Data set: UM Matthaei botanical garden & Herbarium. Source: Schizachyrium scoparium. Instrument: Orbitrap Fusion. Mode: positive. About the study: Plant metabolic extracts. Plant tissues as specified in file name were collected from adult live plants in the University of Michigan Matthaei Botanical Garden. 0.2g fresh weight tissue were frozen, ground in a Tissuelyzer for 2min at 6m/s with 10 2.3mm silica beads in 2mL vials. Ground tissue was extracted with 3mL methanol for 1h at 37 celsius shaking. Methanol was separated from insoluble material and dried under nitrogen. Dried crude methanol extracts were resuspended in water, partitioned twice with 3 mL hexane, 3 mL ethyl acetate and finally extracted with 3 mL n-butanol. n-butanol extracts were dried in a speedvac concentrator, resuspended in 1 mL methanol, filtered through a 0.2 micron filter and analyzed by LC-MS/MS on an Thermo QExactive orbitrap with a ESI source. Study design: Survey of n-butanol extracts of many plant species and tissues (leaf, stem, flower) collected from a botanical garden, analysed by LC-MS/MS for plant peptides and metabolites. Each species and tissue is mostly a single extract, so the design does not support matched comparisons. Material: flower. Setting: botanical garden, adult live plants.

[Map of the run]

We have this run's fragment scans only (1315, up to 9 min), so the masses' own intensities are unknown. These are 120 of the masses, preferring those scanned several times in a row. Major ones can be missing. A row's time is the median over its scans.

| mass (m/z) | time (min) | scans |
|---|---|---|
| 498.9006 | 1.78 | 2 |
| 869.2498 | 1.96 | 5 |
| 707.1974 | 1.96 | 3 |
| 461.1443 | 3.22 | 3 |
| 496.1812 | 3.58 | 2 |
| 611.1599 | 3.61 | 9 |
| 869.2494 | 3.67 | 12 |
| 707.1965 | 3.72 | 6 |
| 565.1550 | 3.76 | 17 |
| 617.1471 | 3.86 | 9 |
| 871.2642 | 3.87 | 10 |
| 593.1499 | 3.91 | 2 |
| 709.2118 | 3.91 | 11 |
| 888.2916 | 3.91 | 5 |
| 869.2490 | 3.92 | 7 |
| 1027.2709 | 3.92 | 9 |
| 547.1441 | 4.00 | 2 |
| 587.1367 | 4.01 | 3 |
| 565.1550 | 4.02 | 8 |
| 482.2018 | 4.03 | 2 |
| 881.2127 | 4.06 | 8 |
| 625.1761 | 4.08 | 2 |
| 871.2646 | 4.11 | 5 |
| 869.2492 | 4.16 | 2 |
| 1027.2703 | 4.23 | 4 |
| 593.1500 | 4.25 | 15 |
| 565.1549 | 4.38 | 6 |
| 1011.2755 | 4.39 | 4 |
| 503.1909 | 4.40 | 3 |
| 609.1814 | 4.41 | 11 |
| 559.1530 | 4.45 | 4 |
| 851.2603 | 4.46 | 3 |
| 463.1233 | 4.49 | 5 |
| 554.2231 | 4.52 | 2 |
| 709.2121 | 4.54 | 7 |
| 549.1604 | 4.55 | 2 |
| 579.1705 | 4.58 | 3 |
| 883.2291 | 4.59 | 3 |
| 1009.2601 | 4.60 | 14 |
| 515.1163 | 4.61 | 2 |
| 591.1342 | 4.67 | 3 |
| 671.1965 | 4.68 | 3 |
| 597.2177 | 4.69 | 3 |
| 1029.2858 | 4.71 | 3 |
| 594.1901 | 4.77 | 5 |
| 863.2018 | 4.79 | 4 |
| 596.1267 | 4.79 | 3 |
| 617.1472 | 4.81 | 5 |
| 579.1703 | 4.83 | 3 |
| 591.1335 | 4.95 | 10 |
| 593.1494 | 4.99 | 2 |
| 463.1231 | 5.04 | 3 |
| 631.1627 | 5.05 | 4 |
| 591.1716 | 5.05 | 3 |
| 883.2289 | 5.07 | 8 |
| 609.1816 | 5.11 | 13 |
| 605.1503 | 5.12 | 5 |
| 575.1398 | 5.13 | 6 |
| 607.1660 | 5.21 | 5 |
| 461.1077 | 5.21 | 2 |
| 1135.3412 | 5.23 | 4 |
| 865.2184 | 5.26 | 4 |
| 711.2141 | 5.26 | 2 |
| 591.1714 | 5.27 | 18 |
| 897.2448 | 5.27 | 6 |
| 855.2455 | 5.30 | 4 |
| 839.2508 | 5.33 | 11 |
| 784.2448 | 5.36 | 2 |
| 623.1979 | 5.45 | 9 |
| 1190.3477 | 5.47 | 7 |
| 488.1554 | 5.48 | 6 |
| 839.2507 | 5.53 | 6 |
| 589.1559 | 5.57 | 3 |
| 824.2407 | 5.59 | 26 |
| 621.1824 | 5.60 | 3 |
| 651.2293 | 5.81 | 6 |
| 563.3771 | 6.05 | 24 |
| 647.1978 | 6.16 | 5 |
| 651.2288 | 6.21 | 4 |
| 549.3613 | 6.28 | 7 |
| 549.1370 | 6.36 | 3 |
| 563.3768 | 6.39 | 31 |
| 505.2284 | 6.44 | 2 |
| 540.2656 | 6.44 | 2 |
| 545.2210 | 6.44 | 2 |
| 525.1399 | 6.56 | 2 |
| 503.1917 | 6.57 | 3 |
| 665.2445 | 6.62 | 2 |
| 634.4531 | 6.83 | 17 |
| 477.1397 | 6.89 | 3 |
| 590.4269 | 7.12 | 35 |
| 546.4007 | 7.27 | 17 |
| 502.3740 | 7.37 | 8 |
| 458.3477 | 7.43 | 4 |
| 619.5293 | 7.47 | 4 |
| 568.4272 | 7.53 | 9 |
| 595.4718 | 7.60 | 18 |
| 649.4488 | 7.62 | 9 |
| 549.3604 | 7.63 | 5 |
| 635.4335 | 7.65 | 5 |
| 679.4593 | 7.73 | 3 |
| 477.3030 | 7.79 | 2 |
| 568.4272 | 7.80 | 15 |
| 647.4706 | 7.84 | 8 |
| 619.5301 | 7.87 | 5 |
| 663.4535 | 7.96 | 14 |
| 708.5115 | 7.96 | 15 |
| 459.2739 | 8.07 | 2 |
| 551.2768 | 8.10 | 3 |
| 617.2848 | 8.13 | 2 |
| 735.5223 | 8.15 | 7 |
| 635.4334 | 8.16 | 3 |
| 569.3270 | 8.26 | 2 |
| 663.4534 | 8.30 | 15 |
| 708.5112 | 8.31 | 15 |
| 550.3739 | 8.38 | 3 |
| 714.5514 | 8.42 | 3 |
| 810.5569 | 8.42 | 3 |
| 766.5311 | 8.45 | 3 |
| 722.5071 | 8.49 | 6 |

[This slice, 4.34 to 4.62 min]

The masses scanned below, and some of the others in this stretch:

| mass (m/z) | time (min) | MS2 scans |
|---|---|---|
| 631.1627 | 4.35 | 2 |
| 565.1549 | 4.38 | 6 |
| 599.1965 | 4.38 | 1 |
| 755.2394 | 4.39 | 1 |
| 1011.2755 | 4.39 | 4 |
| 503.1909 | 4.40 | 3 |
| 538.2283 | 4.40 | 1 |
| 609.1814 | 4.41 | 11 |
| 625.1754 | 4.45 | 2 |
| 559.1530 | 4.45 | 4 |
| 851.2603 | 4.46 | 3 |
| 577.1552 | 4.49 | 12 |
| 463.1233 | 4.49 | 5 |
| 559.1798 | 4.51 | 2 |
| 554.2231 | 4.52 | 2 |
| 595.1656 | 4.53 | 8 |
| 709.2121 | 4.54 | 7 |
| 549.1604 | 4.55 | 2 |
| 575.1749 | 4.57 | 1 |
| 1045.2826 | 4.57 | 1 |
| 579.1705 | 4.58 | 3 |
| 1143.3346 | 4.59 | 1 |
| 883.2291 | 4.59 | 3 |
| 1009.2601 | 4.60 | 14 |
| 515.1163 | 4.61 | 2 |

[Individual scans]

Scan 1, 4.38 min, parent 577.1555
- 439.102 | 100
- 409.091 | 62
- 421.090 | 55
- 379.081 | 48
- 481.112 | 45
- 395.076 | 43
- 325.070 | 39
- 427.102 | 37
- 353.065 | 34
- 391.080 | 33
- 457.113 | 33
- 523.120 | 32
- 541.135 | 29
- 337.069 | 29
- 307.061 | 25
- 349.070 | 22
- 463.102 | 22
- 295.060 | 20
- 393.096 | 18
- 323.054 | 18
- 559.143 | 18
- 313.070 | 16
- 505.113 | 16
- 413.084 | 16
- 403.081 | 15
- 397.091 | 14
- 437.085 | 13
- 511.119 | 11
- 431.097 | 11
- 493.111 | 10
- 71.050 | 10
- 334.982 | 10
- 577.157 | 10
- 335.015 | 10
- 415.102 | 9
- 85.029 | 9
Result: C27H29O14+; most likely C27H28O14 as [M+H]+. No structure assigned.
Assigned peaks: 71.050 C4H7O+; 85.029 C4H5O2+; 295.060 C17H11O5+; 307.061 C18H11O5+; 313.070 C17H13O6+; 323.054 C18H11O6+; 325.070 C18H13O6+; 349.070 C20H13O6+; 353.065 C19H13O7+; 379.081 C21H15O7+; 393.096 C22H17O7+; 395.076 C21H15O8+; 397.091 C21H17O8+; 409.091 C22H17O8+; 415.102 C21H19O9+; 427.102 C22H19O9+; 431.097 C21H19O10+; 439.102 C23H19O9+; 457.113 C23H21O10+; 463.102 C25H19O9+; 481.112 C25H21O10+; 493.111 C26H21O10+; 505.113 C27H21O10+; 541.135 C27H25O12+ (2 H2O lost); 559.143 C27H27O13+ (H2O lost); 577.157 C27H29O14+ (precursor)

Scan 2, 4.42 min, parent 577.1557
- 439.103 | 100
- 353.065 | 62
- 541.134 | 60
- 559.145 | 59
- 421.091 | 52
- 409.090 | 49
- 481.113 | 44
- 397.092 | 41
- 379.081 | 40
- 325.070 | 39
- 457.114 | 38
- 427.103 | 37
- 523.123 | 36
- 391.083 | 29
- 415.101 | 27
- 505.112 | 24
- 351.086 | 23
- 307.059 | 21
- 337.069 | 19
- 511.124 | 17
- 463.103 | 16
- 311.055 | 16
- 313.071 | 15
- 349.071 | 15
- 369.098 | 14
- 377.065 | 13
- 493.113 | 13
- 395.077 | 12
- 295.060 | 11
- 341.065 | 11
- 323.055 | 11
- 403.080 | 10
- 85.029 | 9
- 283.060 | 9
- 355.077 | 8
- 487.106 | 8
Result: C27H29O14+; most likely C27H28O14 as [M+H]+. No structure assigned.
Assigned peaks: 85.029 C4H5O2+; 283.060 C16H11O5+; 295.060 C17H11O5+; 311.055 C17H11O6+; 313.071 C17H13O6+; 323.055 C18H11O6+; 325.070 C18H13O6+; 341.065 C18H13O7+; 349.071 C20H13O6+; 351.086 C20H15O6+; 353.065 C19H13O7+; 369.098 C20H17O7+; 379.081 C21H15O7+; 395.077 C21H15O8+; 397.092 C21H17O8+; 409.090 C22H17O8+; 415.101 C21H19O9+; 427.103 C22H19O9+; 439.103 C23H19O9+; 457.114 C23H21O10+; 463.103 C25H19O9+; 481.113 C25H21O10+; 493.113 C26H21O10+; 505.112 C27H21O10+; 511.124 C26H23O11+; 523.123 C27H23O11+ (3 H2O lost); 541.134 C27H25O12+ (2 H2O lost); 559.145 C27H27O13+ (H2O lost)

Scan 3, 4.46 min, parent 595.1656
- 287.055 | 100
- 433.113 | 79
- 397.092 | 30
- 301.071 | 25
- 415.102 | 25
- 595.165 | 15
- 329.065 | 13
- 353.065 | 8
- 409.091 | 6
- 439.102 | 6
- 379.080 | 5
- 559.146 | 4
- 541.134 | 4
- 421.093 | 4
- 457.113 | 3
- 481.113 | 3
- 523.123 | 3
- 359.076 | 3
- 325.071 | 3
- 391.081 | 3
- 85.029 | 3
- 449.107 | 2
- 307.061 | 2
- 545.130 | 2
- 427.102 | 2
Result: Composition C27H31O15+; not identified further.
Assigned peaks: 287.055 C15H11O6+; 301.071 C16H13O6+; 329.065 C17H13O7+; 353.065 C19H13O7+; 397.092 C21H17O8+; 415.102 C21H19O9+; 433.113 C21H21O10+; 559.146 C27H27O13+ (2 H2O lost); 595.165 C27H31O15+ (precursor)

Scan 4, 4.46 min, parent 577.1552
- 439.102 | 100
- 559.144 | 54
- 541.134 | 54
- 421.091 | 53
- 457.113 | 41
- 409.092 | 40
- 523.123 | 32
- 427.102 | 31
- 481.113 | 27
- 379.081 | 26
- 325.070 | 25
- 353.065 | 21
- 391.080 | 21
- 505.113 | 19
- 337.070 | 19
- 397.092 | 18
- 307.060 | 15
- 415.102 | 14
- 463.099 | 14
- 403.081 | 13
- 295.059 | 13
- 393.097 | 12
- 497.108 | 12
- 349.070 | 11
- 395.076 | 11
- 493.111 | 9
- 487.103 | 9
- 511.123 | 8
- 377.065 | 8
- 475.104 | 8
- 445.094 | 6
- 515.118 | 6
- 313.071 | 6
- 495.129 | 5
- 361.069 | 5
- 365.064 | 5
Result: Composition C27H29O14+; not identified further.
Assigned peaks: 307.060 C18H11O5+; 313.071 C17H13O6+; 325.070 C18H13O6+; 337.070 C19H13O6+; 349.070 C20H13O6+; 353.065 C19H13O7+; 379.081 C21H15O7+; 393.097 C22H17O7+; 395.076 C21H15O8+; 397.092 C21H17O8+; 409.092 C22H17O8+; 415.102 C21H19O9+; 427.102 C22H19O9+; 439.102 C23H19O9+; 445.094 C25H17O8+; 457.113 C23H21O10+; 475.104 C26H19O9+; 481.113 C25H21O10+; 487.103 C27H19O9+; 493.111 C26H21O10+; 495.129 C26H23O10+; 497.108 C25H21O11+; 505.113 C27H21O10+; 511.123 C26H23O11+; 515.118 C25H23O12+ (C2H6O2 lost); 523.123 C27H23O11+ (3 H2O lost); 541.134 C27H25O12+ (2 H2O lost); 559.144 C27H27O13+ (H2O lost)

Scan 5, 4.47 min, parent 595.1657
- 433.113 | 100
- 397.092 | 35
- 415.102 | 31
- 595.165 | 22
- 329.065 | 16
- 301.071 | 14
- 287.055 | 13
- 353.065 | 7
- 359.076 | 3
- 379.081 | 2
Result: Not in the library, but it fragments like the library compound (O=c1cc(-c2ccc(O)c(O)c2)oc2c(C3OC(CO)C(O)C(O)C3OC3OC(CO)C(O)C(O)C3O)c(O)cc(O)c12) offset by -15.9949 = -O. So [M+H]+ of C27H30O15. Treat the relationship as a lead only.
Assigned peaks: 287.055 C15H11O6+; 301.071 C16H13O6+; 329.065 C17H13O7+; 353.065 C19H13O7+; 359.076 C18H15O8+; 397.092 C21H17O8+; 415.102 C21H19O9+; 433.113 C21H21O10+; 595.165 C27H31O15+ (precursor)

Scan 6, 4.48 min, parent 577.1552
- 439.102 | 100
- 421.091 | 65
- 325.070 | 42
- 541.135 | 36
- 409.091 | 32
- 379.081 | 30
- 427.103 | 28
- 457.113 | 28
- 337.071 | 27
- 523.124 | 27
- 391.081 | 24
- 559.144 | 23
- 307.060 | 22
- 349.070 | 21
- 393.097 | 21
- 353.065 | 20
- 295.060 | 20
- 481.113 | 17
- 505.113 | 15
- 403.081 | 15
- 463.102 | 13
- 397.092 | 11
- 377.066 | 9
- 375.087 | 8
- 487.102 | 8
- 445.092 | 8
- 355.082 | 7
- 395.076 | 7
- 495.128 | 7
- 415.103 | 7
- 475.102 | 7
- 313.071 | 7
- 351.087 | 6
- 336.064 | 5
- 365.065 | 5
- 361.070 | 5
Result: Level 3: related to the [M+H]+ ion of 5,7-dihydroxy-3-(4-hydroxyphenyl)-6,8-bis[3,4,5-trihydroxy-6-(hydroxymethyl)oxan-2-yl]chromen-4-one, O=c1c(-c2ccc(O)cc2)coc2c(C3OC(CO)C(O)C(O)C3O)c(O)c(C3OC(CO)C(O)C(O)C3O)c(O)c12, with -H2O (-18.0106 Da). That gives C27H29O14+. The link is tentative.
Assigned peaks: 295.060 C17H11O5+; 307.060 C18H11O5+; 325.070 C18H13O6+; 337.071 C19H13O6+; 349.070 C20H13O6+; 351.087 C20H15O6+; 355.082 C19H15O7+; 379.081 C21H15O7+; 409.091 C22H17O8+; 427.103 C22H19O9+; 439.102 C23H19O9+; 445.092 C25H17O8+; 457.113 C23H21O10+; 463.102 C25H19O9+; 481.113 C25H21O10+; 487.102 C27H19O9+; 505.113 C27H21O10+; 523.124 C27H23O11+ (3 H2O lost); 541.135 C27H25O12+ (2 H2O lost); 559.144 C27H27O13+ (H2O lost)

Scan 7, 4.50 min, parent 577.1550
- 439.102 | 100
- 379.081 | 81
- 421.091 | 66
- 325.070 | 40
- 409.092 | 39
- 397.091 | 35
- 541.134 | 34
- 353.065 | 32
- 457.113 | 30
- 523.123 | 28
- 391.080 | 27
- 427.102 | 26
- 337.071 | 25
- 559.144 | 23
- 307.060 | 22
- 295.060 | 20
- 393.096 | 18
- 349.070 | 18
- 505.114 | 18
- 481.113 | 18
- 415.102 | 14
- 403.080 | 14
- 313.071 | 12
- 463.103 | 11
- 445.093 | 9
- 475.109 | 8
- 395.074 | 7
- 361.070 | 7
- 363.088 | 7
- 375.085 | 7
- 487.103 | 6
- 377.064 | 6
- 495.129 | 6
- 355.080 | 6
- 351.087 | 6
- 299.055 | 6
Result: Composition C27H29O14+; not identified further.
Assigned peaks: 295.060 C17H11O5+; 299.055 C16H11O6+; 307.060 C18H11O5+; 313.071 C17H13O6+; 325.070 C18H13O6+; 337.071 C19H13O6+; 349.070 C20H13O6+; 351.087 C20H15O6+; 353.065 C19H13O7+; 355.080 C19H15O7+; 363.088 C21H15O6+; 379.081 C21H15O7+; 393.096 C22H17O7+; 395.074 C21H15O8+; 397.091 C21H17O8+; 409.092 C22H17O8+; 415.102 C21H19O9+; 427.102 C22H19O9+; 439.102 C23H19O9+; 445.093 C25H17O8+; 457.113 C23H21O10+; 463.103 C25H19O9+; 475.109 C19H23O14+; 481.113 C25H21O10+; 487.103 C27H19O9+; 495.129 C26H23O10+; 505.114 C27H21O10+; 523.123 C27H23O11+ (3 H2O lost); 541.134 C27H25O12+ (2 H2O lost); 559.144 C27H27O13+ (H2O lost)

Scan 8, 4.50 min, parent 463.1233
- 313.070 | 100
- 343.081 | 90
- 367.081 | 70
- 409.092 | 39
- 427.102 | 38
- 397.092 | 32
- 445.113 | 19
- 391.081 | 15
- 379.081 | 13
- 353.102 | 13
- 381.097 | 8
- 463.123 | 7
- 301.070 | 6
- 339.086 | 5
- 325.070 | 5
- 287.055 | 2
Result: Composition C22H23O11+; not identified further.
Assigned peaks: 301.070 C16H13O6+; 313.070 C17H13O6+; 325.070 C18H13O6+; 339.086 C19H15O6+; 343.081 C18H15O7+; 353.102 C20H17O6+; 367.081 C20H15O7+; 379.081 C21H15O7+; 381.097 C21H17O7+; 391.081 C22H15O7+; 397.092 C21H17O8+; 409.092 C22H17O8+ (3 H2O lost); 427.102 C22H19O9+ (2 H2O lost); 445.113 C22H21O10+ (H2O lost); 463.123 C22H23O11+ (precursor)

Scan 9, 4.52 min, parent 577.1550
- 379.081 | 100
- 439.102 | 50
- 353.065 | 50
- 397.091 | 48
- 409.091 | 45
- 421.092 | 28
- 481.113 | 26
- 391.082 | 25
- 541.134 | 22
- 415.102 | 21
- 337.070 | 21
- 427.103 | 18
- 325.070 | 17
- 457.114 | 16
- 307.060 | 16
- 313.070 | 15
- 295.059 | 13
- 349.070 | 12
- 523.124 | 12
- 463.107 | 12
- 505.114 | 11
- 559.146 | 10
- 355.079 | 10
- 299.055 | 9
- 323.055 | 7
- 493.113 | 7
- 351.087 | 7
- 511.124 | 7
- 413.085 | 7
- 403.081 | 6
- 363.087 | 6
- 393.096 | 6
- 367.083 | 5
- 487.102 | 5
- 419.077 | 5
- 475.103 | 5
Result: C27H29O14+; most likely C27H28O14 as [M+H]+. No structure assigned.
Assigned peaks: 299.055 C16H11O6+; 307.060 C18H11O5+; 313.070 C17H13O6+; 323.055 C18H11O6+; 325.070 C18H13O6+; 337.070 C19H13O6+; 349.070 C20H13O6+; 351.087 C20H15O6+; 353.065 C19H13O7+; 363.087 C21H15O6+; 367.083 C20H15O7+; 379.081 C21H15O7+; 393.096 C22H17O7+; 397.091 C21H17O8+; 409.091 C22H17O8+; 415.102 C21H19O9+; 427.103 C22H19O9+; 439.102 C23H19O9+; 457.114 C23H21O10+; 463.107 C18H23O14+; 475.103 C26H19O9+; 481.113 C25H21O10+; 487.102 C27H19O9+; 493.113 C26H21O10+; 505.114 C27H21O10+; 511.124 C26H23O11+; 523.124 C27H23O11+ (3 H2O lost); 541.134 C27H25O12+ (2 H2O lost); 559.146 C27H27O13+ (H2O lost)

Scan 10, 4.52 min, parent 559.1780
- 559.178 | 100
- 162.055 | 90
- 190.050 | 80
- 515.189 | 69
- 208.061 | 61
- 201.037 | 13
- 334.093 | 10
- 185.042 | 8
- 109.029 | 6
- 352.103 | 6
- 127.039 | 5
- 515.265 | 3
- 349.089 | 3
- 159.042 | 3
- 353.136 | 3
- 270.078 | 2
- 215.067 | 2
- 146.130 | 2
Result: Composition C26H32NaO12+; not identified further. A better scan would help confirm this.

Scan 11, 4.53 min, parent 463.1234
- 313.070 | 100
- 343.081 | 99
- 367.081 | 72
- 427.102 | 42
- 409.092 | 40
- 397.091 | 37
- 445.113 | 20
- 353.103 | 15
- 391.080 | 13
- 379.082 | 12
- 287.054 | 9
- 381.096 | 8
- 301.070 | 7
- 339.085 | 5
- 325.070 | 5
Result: Composition C22H23O11+; not identified further.
Assigned peaks: 287.054 C15H11O6+; 301.070 C16H13O6+; 313.070 C17H13O6+; 325.070 C18H13O6+; 339.085 C19H15O6+; 343.081 C18H15O7+; 353.103 C20H17O6+; 367.081 C20H15O7+; 379.082 C21H15O7+; 381.096 C21H17O7+; 391.080 C22H15O7+; 397.091 C21H17O8+; 409.092 C22H17O8+ (3 H2O lost); 427.102 C22H19O9+ (2 H2O lost); 445.113 C22H21O10+ (H2O lost)

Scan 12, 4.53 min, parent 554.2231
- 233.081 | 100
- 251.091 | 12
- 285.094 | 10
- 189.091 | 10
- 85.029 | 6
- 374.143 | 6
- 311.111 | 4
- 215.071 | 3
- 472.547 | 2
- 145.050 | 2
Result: C26H36NO12+; most likely C26H32O12 as [M+NH4]+. No structure assigned. Likely class: Lignan glycosides.
Assigned peaks: 85.029 C4H5O2+; 189.091 C12H13O2+; 233.081 C13H13O4+; 251.091 C13H15O5+

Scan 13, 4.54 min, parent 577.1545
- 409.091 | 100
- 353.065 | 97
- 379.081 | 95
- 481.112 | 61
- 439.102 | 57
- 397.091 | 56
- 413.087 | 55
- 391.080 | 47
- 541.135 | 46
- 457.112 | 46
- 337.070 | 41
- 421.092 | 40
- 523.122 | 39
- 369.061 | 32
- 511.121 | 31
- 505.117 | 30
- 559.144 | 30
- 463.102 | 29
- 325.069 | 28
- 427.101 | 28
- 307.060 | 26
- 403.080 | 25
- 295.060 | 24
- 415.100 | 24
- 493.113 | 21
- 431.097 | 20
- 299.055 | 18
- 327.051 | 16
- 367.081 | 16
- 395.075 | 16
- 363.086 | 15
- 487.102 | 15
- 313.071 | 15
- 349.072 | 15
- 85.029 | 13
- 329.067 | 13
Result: C27H29O14+; most likely C27H28O14 as [M+H]+. No structure assigned.
Assigned peaks: 85.029 C4H5O2+; 295.060 C17H11O5+; 299.055 C16H11O6+; 307.060 C18H11O5+; 313.071 C17H13O6+; 325.069 C18H13O6+; 327.051 C17H11O7+; 329.067 C17H13O7+; 337.070 C19H13O6+; 349.072 C20H13O6+; 353.065 C19H13O7+; 363.086 C21H15O6+; 367.081 C20H15O7+; 369.061 C19H13O8+; 379.081 C21H15O7+; 395.075 C21H15O8+; 397.091 C21H17O8+; 409.091 C22H17O8+; 413.087 C21H17O9+; 427.101 C22H19O9+; 431.097 C21H19O10+; 439.102 C23H19O9+; 457.112 C23H21O10+; 463.102 C25H19O9+; 481.112 C25H21O10+; 487.102 C27H19O9+; 493.113 C26H21O10+; 523.122 C27H23O11+ (3 H2O lost); 541.135 C27H25O12+ (2 H2O lost); 559.144 C27H27O13+ (H2O lost)

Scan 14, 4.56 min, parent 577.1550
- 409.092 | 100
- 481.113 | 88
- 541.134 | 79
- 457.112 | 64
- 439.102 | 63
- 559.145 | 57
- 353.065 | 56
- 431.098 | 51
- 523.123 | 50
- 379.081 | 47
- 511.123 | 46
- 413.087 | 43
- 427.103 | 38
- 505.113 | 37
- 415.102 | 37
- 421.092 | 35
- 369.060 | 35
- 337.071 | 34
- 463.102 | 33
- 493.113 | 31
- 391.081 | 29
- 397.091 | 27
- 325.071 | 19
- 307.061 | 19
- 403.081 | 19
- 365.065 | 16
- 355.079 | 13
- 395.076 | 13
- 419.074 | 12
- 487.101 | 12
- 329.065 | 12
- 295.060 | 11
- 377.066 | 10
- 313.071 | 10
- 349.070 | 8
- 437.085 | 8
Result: Composition C27H29O14+; not identified further.
Candidates for C27H30O15 [M+H-H2O]+, with the chance of each: Vicenin 2, O=c1cc(-c2ccc(O)cc2)oc2c(C3OC(CO)C(O)C(O)C3O)c(O)c(C3OC(CO)C(O)C(O)C3O)c(O)c12 0.20; O=c1c(-c2ccc(O)cc2)coc2c(C3OC(CO)C(O)C(O)C3O)c(O)c(C3OC(CO)C(O)C(O)C3O)c(O)c12 0.06; other 0.74
Assigned peaks: 295.060 C17H11O5+; 307.061 C18H11O5+; 313.071 C17H13O6+; 325.071 C18H13O6+; 329.065 C17H13O7+; 337.071 C19H13O6+; 349.070 C20H13O6+; 353.065 C19H13O7+; 365.065 C20H13O7+; 369.060 C19H13O8+; 379.081 C21H15O7+; 395.076 C21H15O8+; 397.091 C21H17O8+; 409.092 C22H17O8+; 413.087 C21H17O9+; 415.102 C21H19O9+; 427.103 C22H19O9+; 431.098 C21H19O10+; 439.102 C23H19O9+; 457.112 C23H21O10+; 463.102 C25H19O9+; 481.113 C25H21O10+; 487.101 C27H19O9+; 493.113 C26H21O10+; 505.113 C27H21O10+; 511.123 C26H23O11+; 523.123 C27H23O11+ (3 H2O lost); 541.134 C27H25O12+ (2 H2O lost); 559.145 C27H27O13+ (H2O lost)

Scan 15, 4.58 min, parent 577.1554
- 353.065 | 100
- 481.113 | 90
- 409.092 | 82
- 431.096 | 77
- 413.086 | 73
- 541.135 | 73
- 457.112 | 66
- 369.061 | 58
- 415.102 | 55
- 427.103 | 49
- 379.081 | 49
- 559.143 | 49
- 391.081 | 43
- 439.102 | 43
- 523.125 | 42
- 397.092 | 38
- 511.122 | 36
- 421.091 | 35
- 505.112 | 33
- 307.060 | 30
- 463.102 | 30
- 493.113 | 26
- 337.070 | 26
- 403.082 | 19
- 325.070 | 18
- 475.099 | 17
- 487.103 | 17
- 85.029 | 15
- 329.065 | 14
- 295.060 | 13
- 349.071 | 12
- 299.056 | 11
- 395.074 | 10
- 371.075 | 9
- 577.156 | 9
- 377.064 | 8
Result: C27H29O14+; most likely C27H28O14 as [M+H]+. No structure assigned.
Assigned peaks: 85.029 C4H5O2+; 295.060 C17H11O5+; 299.056 C16H11O6+; 307.060 C18H11O5+; 325.070 C18H13O6+; 329.065 C17H13O7+; 337.070 C19H13O6+; 349.071 C20H13O6+; 353.065 C19H13O7+; 369.061 C19H13O8+; 371.075 C19H15O8+; 379.081 C21H15O7+; 397.092 C21H17O8+; 409.092 C22H17O8+; 413.086 C21H17O9+; 415.102 C21H19O9+; 427.103 C22H19O9+; 431.096 C21H19O10+; 439.102 C23H19O9+; 457.112 C23H21O10+; 463.102 C25H19O9+; 481.113 C25H21O10+; 487.103 C27H19O9+; 493.113 C26H21O10+; 505.112 C27H21O10+; 511.122 C26H23O11+; 523.125 C27H23O11+ (3 H2O lost); 541.135 C27H25O12+ (2 H2O lost); 559.143 C27H27O13+ (H2O lost); 577.156 C27H29O14+ (precursor)

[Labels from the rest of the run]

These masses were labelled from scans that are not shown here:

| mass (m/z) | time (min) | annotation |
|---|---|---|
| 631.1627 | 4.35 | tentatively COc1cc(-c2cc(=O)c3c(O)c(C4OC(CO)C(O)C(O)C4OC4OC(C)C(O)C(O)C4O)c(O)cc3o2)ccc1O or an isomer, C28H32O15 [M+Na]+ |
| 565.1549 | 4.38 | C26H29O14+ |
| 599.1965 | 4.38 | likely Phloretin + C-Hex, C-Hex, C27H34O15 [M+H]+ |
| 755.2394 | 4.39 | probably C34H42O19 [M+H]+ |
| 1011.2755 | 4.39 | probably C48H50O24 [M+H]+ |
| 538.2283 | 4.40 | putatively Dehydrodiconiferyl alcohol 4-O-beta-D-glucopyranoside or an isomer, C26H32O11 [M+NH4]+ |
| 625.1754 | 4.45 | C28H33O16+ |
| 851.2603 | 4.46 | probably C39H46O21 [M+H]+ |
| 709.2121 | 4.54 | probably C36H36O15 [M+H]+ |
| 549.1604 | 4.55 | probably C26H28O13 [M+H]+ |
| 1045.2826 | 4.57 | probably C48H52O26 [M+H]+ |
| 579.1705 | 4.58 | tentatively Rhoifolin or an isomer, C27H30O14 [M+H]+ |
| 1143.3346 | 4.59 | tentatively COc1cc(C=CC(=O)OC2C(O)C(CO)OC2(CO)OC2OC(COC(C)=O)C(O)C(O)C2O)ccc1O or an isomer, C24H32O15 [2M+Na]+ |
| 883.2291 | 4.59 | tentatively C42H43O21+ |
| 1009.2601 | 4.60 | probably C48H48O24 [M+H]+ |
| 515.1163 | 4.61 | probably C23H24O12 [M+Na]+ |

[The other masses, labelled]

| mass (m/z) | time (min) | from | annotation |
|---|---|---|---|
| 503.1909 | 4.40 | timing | probably [M+H-H2O]+ of the molecule that gives 538.2283 (C26H32O11) |
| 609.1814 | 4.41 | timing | probably [M+H]+ of the molecule that gives 631.1627 (C28H32O15) |
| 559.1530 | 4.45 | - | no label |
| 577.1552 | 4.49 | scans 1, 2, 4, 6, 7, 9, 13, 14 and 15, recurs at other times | probably C27H28O14 [M+H]+ (perhaps background, or a peak's tail) |
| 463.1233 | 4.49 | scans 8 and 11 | C22H23O11+ |
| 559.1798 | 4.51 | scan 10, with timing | probably [M+Na]+ of the molecule that gives 554.2231 (C26H32O12) |
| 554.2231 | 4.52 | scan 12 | probably C26H32O12 [M+NH4]+ |
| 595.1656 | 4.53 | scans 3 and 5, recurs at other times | probably C27H30O15 [M+H]+ (perhaps background, or a peak's tail) |
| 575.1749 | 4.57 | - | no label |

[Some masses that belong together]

- At 4.35 min, 2 masses probably come from one molecule, tentatively COc1cc(-c2cc(=O)c3c(O)c(C4OC(CO)C(O)C(O)C4OC4OC(C)C(O)C(O)C4O)c(O)cc3o2)ccc1O or an isomer (C28H32O15): 631.1627 [M+Na]+ and 609.1814 [M+H]+.
- At 4.40 min, 2 masses probably come from one molecule, putatively Dehydrodiconiferyl alcohol 4-O-beta-D-glucopyranoside or an isomer (C26H32O11): 538.2283 [M+NH4]+ and 503.1909 [M+H-H2O]+.
- At 4.52 min, 2 masses probably come from one molecule, C26H32O12: 554.2231 [M+NH4]+ and 559.1798 [M+Na]+.